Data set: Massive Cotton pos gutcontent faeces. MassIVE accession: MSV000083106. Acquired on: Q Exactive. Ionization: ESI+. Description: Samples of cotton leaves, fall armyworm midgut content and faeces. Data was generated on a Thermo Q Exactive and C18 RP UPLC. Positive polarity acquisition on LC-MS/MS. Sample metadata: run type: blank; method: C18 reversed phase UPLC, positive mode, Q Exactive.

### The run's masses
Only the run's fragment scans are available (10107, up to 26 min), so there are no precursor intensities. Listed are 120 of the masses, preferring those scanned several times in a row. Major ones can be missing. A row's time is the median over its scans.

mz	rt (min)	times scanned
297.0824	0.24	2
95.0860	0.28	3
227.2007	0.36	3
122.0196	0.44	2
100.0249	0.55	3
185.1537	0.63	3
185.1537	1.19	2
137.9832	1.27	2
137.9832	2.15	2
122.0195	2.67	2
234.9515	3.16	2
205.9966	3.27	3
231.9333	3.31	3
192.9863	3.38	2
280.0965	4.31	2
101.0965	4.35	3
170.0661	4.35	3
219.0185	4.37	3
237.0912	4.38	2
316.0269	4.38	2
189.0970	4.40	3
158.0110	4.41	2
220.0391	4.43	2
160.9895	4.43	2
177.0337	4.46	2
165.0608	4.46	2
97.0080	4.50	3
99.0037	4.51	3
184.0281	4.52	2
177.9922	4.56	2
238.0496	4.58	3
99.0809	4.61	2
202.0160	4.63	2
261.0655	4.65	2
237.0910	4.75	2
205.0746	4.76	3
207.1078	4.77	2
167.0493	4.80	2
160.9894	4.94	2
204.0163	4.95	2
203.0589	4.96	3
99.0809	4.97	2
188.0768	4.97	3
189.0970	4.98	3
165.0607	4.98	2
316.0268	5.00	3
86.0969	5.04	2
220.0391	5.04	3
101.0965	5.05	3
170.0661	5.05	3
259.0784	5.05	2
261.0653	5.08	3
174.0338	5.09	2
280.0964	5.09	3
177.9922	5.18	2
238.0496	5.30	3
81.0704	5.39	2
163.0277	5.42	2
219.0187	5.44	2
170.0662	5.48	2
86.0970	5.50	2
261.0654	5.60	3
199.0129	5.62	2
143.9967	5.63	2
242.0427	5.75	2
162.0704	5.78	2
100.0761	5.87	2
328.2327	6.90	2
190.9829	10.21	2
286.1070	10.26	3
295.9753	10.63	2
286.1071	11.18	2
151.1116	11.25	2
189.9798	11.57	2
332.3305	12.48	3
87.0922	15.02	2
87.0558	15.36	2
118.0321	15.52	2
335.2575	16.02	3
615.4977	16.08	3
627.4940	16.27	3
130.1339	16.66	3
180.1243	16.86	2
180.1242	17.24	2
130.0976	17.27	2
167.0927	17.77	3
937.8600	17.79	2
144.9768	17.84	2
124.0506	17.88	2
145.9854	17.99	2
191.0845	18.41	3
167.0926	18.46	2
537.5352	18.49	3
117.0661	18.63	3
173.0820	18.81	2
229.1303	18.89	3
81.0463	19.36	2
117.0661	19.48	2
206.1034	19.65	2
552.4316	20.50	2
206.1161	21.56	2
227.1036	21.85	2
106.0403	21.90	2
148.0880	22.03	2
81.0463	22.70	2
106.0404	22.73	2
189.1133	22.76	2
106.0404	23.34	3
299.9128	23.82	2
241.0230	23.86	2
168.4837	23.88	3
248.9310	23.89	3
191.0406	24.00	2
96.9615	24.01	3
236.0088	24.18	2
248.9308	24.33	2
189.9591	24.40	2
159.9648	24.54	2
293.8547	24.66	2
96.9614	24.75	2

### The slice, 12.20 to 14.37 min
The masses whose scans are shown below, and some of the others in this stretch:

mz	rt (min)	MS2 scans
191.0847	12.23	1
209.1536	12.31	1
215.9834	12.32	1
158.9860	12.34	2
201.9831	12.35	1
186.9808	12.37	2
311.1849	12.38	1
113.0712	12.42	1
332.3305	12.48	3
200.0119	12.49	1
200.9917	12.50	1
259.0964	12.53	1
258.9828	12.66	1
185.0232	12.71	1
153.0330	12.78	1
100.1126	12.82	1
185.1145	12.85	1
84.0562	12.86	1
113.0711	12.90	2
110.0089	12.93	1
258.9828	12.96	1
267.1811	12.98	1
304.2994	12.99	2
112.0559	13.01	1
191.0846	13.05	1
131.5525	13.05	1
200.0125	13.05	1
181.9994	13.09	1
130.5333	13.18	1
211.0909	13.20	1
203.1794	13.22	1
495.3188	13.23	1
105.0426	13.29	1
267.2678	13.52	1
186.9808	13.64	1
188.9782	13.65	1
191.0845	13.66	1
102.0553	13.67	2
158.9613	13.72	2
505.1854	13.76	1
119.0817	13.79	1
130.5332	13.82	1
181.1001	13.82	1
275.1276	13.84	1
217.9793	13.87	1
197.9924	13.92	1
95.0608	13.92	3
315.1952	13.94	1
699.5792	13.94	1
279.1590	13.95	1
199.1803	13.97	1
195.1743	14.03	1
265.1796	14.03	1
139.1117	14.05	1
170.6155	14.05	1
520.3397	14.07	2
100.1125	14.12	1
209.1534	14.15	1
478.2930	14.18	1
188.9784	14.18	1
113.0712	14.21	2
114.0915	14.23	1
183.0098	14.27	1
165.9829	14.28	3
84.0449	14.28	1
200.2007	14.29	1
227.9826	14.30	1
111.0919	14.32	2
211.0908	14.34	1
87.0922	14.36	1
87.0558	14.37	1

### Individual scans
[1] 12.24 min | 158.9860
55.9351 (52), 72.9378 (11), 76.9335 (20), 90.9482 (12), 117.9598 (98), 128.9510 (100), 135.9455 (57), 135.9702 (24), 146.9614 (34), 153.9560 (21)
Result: Likely inorganic or metal-containing ion. (p = 0.80)

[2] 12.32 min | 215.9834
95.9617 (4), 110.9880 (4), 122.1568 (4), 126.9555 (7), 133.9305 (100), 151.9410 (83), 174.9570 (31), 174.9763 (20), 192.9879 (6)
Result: Likely inorganic or metal-containing ion. (p = 0.80)

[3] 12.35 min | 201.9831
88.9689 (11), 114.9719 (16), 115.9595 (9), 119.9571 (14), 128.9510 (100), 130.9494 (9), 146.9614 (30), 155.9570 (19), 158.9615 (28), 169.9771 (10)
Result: Likely inorganic or metal-containing ion. (p = 0.80)

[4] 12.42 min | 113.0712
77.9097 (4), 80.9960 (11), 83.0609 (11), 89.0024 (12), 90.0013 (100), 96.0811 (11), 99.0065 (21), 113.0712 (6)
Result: Best ion formula, uncertain: C5H9N2O+. The call may need more than this one scan. Much of the strong signal is not assigned to this ion.

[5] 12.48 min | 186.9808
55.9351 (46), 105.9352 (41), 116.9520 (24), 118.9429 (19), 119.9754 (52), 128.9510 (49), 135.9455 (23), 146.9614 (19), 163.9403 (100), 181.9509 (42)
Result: Likely inorganic or metal-containing ion. (p = 0.80)

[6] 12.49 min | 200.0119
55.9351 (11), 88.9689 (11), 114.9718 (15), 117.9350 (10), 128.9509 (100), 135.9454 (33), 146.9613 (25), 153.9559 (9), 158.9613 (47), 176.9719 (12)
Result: Likely inorganic or metal-containing ion. (p = 0.80)

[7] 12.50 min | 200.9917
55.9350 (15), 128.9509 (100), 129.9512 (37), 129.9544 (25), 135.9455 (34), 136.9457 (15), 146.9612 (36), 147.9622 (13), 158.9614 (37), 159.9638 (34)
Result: Likely inorganic or metal-containing ion. (p = 0.80)

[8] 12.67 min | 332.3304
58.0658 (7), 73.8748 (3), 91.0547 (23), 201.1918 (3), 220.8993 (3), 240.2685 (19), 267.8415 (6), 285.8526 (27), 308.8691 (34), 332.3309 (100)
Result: Ion formula C23H42N+; adduct and structure open.

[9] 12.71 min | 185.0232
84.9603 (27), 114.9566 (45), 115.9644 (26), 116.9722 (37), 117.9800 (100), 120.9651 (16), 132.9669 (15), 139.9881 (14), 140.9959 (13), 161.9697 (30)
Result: Likely inorganic or metal-containing ion. (p = 0.80)

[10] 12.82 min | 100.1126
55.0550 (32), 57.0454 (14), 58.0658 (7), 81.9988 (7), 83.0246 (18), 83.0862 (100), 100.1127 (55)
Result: Best ion formula, uncertain: C6H14N+. (p = 0.88).
Annotated peaks:
- m/z 55.0550 C4H7+
- m/z 58.0658 C3H8N+
- m/z 83.0862 C6H11+
- m/z 100.1127 C6H14N+ precursor

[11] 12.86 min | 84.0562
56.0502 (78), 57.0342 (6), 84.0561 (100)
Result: Ion C3H6N3+, likely [M+H]+ of C3H5N3; structure open.

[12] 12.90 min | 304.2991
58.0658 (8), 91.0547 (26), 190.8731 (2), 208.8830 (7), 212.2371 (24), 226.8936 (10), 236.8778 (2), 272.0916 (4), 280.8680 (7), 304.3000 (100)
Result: Ion formula C21H38N+; adduct and structure open. This scan alone may not settle the call.

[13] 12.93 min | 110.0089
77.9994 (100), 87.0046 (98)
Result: Likely magnesium adduct ion: MgC3H4NO2+. (p = 0.76)

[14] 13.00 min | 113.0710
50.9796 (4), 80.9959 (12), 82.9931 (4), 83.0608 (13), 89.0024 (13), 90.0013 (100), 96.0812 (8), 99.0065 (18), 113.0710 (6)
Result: Best ion formula, uncertain: C5H9N2O+. The call may need more than this one scan. Much of the strong signal is not assigned to this ion.

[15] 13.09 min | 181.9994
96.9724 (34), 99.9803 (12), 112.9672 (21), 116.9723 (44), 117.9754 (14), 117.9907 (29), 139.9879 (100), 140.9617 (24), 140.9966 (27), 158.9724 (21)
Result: Likely inorganic or metal-containing ion. (p = 0.80)

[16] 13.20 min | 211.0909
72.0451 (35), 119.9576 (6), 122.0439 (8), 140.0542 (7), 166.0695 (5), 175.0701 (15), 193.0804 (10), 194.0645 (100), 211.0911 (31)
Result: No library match. No formula scored well. Losses from the precursor: NH3 to 194.0645, H2O to 193.0804, 2 H2O to 175.0701. By mass alone: 72.0451 C3H6NO+.

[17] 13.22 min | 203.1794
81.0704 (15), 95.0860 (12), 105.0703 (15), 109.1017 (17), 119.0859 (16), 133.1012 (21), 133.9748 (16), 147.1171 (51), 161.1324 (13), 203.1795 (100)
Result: Ion formula C15H23+; adduct and structure open. (p = 1.00).
Annotated peaks:
- m/z 81.0704 C6H9+
- m/z 95.0860 C7H11+
- m/z 105.0703 C8H9+
- m/z 109.1017 C8H13+
- m/z 119.0859 C9H11+
- m/z 133.1012 C10H13+
- m/z 147.1171 C11H15+
- m/z 161.1324 C12H17+
- m/z 203.1795 C15H23+ precursor

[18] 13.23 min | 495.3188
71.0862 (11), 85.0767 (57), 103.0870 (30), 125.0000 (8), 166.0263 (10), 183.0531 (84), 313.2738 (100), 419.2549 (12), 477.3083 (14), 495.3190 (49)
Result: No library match. Ranked ion formulas (unconfirmed): C23H48N2O7P+ 0.48. By mass alone: 103.0870 C4H11N2O+, 85.0767 C4H9N2+, 71.0862 C5H11+.

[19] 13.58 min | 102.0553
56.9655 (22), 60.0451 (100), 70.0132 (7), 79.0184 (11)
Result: Ion formula C4H8NO2+; adduct and structure open. (p = 0.99). Likely class: Carboxylic acids and derivatives.
Annotated peaks:
- m/z 60.0451 C2H6NO+

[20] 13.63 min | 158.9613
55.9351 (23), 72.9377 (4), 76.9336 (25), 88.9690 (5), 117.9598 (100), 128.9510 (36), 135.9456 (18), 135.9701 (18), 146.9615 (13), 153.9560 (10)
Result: Likely salt cluster ion. (p = 0.80)

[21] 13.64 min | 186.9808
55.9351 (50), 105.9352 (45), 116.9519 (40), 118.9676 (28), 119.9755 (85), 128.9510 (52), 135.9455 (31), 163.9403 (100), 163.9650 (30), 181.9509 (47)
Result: Likely inorganic or metal-containing ion. (p = 0.80)

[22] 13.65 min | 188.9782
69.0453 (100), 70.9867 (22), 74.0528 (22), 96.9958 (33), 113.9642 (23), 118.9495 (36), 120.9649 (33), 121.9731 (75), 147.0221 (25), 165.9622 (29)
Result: Likely inorganic or metal-containing ion. (p = 0.80)

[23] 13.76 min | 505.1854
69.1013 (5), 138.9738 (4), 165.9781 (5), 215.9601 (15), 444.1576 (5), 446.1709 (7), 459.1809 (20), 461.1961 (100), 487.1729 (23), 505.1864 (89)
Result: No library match. No formula scored well. Losses from the precursor: CO2 to 461.1961, CH2O2 to 459.1809.

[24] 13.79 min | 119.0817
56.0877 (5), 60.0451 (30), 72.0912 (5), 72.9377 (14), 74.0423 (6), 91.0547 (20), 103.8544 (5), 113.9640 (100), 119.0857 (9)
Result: Best ion formula, uncertain: C4H11N2O2+. Much of the strong signal is not assigned to this ion.

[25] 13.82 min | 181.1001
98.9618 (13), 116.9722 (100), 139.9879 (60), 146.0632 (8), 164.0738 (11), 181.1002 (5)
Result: Best ion formula, uncertain: C6H17N2O2S+. The call may need more than this one scan. Much of the strong signal is not assigned to this ion.

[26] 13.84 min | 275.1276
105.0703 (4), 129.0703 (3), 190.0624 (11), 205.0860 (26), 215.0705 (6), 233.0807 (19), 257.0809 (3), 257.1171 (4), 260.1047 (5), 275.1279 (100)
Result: Ion formula C16H19O4+; adduct and structure open. (p = 1.00).
Annotated peaks:
- m/z 105.0703 C8H9+
- m/z 129.0703 C10H9+
- m/z 190.0624 C11H10O3+•
- m/z 205.0860 C12H13O3+
- m/z 215.0705 C13H11O3+
- m/z 233.0807 C13H13O4+
- m/z 260.1047 C15H16O4+•
- m/z 275.1279 C16H19O4+ precursor

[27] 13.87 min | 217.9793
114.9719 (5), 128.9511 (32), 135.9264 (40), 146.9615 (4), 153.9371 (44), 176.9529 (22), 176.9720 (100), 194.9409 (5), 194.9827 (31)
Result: Likely inorganic or metal-containing ion. (p = 0.80)

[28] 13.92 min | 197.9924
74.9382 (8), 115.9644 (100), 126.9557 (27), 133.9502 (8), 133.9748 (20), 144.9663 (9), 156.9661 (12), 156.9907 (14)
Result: Likely inorganic or metal-containing ion. (p = 0.80)

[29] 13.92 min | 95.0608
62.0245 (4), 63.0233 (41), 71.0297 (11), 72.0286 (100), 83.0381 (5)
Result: Best ion formula, uncertain: C5H7N2+. The call may need more than this one scan. Much of the strong signal is not assigned to this ion.

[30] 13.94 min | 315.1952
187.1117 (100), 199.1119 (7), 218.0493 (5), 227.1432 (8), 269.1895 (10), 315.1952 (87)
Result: C20H26O3, seen as [M+H]+. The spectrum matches 1,4a-dimethyl-9-oxo-7-propan-2-yl-3,4,10,10a-tetrahydro-2H-phenanthrene-1-carboxylic acid, CC(C)c1ccc2c(c1)C(=O)CC1C(C)(C(=O)O)CCCC21C (MSI level 2).
Annotated peaks:
- m/z 187.1117 C13H15O+
- m/z 199.1119 C14H15O+
- m/z 227.1432 C16H19O+
- m/z 315.1952 C20H27O3+ precursor

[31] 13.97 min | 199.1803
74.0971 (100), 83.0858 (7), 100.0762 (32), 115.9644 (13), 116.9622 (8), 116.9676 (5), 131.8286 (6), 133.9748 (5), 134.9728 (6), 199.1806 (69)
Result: Ion C11H23N2O+, likely [M+H]+ of C11H22N2O; structure open. (p = 0.92). Likely class: Organic carbonic acids and derivatives.
Candidates for C11H22N2O [M+H]+, with the chance of each:
- 3-cyclohexyl-1,1-diethylurea, CCN(CC)C(=O)NC1CCCCC1 0.19
- none of these 0.81
Annotated peaks:
- m/z 74.0971 C4H12N+
- m/z 83.0858 C6H11+
- m/z 100.0762 C5H10NO+
- m/z 199.1806 C11H23N2O+ precursor

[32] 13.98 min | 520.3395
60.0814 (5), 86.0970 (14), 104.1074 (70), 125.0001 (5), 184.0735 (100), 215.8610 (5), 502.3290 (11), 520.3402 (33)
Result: Level 3: LPC 18:2 | C26H50NO7P | [M+H]+. Double-bond position and branching are not determined.
Annotated peaks:
- m/z 60.0814 C3H10N+
- m/z 86.0970 C5H12N+
- m/z 104.1074 C5H14NO+
- m/z 125.0001 C2H6O4P+
- m/z 184.0735 C5H15NO4P+
- m/z 502.3290 C26H49NO6P+
- m/z 520.3402 C26H51NO7P+ precursor

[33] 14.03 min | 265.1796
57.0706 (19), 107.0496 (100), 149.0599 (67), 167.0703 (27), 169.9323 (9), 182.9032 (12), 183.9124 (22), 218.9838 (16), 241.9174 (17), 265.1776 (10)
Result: Ion C16H25O3+, likely [M+H]+ of C16H24O3; structure open. (p = 0.98).
Candidates for C16H24O3 [M+H]+, with the chance of each:
- CCCCCCCOC(=O)CCc1ccc(O)cc1 (in silico) 0.15
- none of these 0.85
Annotated peaks:
- m/z 57.0706 C4H9+
- m/z 107.0496 C7H7O+
- m/z 149.0599 C9H9O2+
- m/z 167.0703 C9H11O3+

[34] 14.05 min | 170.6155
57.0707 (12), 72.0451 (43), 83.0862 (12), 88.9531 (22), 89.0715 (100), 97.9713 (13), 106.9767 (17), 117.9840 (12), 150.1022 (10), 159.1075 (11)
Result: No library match. No formula scored well.

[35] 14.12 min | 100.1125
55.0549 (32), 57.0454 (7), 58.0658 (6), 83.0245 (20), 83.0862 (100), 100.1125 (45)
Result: Ion formula C6H14N+; adduct and structure open. (p = 0.92). Likely class: Organonitrogen compounds.
Annotated peaks:
- m/z 55.0549 C4H7+
- m/z 58.0658 C3H8N+
- m/z 83.0862 C6H11+
- m/z 100.1125 C6H14N+ precursor

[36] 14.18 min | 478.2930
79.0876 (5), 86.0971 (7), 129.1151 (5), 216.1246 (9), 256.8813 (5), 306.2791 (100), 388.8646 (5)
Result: Ion C23H45NO7P+, likely [M+H]+ of C23H44NO7P; structure open. (p = 0.82). Likely class: Glycerophospholipids.
Candidates for C23H44NO7P [M+H]+, with the chance of each:
- GP-NAE 18:2, CCCCCC=CCC=CCCCCCCCC(=O)NCCOP(=O)(O)OCC(O)CO 0.46
- none of these 0.54
Annotated peaks:
- m/z 86.0971 C5H12N+
- m/z 216.1246 C10H18NO4+
- m/z 306.2791 C20H36NO+

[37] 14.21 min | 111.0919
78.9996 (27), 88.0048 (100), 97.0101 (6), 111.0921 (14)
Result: Best ion formula, uncertain: C6H11N2+. The call may need more than this one scan. Much of the strong signal is not assigned to this ion.

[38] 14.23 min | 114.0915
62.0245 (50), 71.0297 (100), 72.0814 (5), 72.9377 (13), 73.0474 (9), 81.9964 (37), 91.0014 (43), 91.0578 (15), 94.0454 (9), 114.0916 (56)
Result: Best ion formula, uncertain: C6H12NO+. This ion alone may not settle the call. Much of the strong signal is not assigned to this ion.

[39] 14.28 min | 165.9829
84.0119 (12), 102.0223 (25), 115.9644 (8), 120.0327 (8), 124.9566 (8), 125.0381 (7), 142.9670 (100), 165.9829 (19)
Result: Likely inorganic or metal-containing ion. This scan alone may not settle the call. (p = 0.78)

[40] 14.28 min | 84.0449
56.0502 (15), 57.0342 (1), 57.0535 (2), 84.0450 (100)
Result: Ion formula C4H6NO+; adduct and structure open. (p = 0.91).
Annotated peaks:
- m/z 56.0502 C3H6N+
- m/z 57.0342 C3H5O+
- m/z 84.0450 C4H6NO+ precursor

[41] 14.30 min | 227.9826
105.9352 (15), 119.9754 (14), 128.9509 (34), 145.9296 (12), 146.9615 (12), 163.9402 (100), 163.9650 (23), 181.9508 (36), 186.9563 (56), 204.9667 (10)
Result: Likely inorganic or metal-containing ion. (p = 0.80)

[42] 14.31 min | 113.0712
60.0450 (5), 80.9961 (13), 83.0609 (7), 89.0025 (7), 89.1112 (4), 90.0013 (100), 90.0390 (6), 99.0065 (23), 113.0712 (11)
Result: Best ion formula, uncertain: C5H9N2O+. The call may need more than this one scan. Much of the strong signal is not assigned to this ion.

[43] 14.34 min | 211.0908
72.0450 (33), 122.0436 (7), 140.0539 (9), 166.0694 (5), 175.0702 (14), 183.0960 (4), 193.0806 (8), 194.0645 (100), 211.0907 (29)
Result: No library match. Ranked ion formulas (unconfirmed): C10H15N2OS+ 0.67. If right, neutral C10H14N2OS, [M+H]+. If C10H15N2OS+: fragment formulas: 194.0645 C10H12NOS+, 193.0806 C10H13N2S+, 183.0960 C9H15N2S+, 166.0694 C9H12NS+, 140.0539 C7H10NS+, 72.0450 C3H6NO+. Losses from the precursor: NH3 to 194.0645.

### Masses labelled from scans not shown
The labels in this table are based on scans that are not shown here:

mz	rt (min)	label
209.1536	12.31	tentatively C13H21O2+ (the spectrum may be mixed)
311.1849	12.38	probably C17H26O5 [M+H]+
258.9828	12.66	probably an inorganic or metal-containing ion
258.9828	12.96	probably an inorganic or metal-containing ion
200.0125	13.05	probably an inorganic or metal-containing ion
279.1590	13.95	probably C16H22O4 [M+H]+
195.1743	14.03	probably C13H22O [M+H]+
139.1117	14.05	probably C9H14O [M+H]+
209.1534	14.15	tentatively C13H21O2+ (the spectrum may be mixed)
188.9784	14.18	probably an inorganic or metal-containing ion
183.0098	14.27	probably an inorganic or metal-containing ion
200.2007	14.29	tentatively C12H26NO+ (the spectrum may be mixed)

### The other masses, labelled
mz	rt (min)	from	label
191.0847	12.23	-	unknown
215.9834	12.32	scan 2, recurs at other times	probably an inorganic or metal-containing ion (perhaps background, or a peak's tail)
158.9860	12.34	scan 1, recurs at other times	probably an inorganic or metal-containing ion (perhaps background, or a peak's tail)
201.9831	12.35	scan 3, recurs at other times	probably an inorganic or metal-containing ion (perhaps background, or a peak's tail)
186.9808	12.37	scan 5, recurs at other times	probably an inorganic or metal-containing ion (perhaps background, or a peak's tail)
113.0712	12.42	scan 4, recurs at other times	tentatively C5H9N2O+ (the spectrum may be mixed) (perhaps background, or a peak's tail)
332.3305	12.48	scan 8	probably C23H42N+
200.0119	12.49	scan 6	probably an inorganic or metal-containing ion
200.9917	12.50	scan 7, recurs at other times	probably an inorganic or metal-containing ion (perhaps background, or a peak's tail)
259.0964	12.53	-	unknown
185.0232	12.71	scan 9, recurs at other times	probably an inorganic or metal-containing ion (perhaps background, or a peak's tail)
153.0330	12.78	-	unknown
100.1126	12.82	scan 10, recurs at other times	tentatively C6H14N+ (perhaps background, or a peak's tail)
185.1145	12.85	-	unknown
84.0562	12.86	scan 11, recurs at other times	probably C3H5N3 [M+H]+ (perhaps background, or a peak's tail)
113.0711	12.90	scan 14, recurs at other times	tentatively C5H9N2O+ (the spectrum may be mixed) (perhaps background, or a peak's tail)
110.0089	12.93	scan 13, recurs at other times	probably a magnesium adduct ion (perhaps background, or a peak's tail)
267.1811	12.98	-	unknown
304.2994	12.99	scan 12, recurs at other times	probably C21H38N+ (perhaps background, or a peak's tail)
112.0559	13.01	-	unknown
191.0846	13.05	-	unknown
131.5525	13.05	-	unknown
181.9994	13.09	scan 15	probably an inorganic or metal-containing ion
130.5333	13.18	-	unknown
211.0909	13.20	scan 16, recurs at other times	unknown (perhaps background, or a peak's tail)
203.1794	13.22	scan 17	C15H23+
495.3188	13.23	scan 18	unknown
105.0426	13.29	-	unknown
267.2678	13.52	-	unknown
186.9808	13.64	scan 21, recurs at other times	probably an inorganic or metal-containing ion (perhaps background, or a peak's tail)
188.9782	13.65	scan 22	probably an inorganic or metal-containing ion
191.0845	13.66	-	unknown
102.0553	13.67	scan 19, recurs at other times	C4H8NO2+ (perhaps background, or a peak's tail)
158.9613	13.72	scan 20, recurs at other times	probably a salt cluster ion (perhaps background, or a peak's tail)
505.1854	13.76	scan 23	unknown
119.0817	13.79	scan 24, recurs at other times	tentatively C4H11N2O2+ (the spectrum may be mixed) (perhaps background, or a peak's tail)
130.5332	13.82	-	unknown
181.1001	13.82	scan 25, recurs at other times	tentatively C6H17N2O2S+ (the spectrum may be mixed) (perhaps background, or a peak's tail)
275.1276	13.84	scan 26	C16H19O4+
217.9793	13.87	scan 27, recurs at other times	probably an inorganic or metal-containing ion (perhaps background, or a peak's tail)
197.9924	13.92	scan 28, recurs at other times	probably an inorganic or metal-containing ion (perhaps background, or a peak's tail)
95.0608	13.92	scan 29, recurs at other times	tentatively C5H7N2+ (the spectrum may be mixed) (perhaps background, or a peak's tail)
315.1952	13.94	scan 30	putatively 1,4a-dimethyl-9-oxo-7-propan-2-yl-3,4,10,10a-tetrahydro-2H-phenanthrene-1-carboxylic acid, C20H26O3 [M+H]+
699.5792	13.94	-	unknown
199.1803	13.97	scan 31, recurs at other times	probably C11H22N2O [M+H]+ (perhaps background, or a peak's tail)
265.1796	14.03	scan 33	probably C16H24O3 [M+H]+
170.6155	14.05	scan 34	unknown
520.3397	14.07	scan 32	LPC 18:2, C26H50NO7P [M+H]+
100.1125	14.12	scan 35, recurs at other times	C6H14N+ (perhaps background, or a peak's tail)
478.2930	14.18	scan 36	probably C23H44NO7P [M+H]+
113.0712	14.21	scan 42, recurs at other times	tentatively C5H9N2O+ (the spectrum may be mixed) (perhaps background, or a peak's tail)
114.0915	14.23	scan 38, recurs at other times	tentatively C6H12NO+ (the spectrum may be mixed) (perhaps background, or a peak's tail)
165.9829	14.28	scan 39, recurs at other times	probably an inorganic or metal-containing ion (perhaps background, or a peak's tail)
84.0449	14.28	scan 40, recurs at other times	C4H6NO+ (perhaps background, or a peak's tail)
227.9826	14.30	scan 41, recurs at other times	probably an inorganic or metal-containing ion (perhaps background, or a peak's tail)
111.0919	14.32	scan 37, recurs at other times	tentatively C6H11N2+ (the spectrum may be mixed) (perhaps background, or a peak's tail)
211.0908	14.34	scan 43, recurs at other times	unknown (perhaps background, or a peak's tail)
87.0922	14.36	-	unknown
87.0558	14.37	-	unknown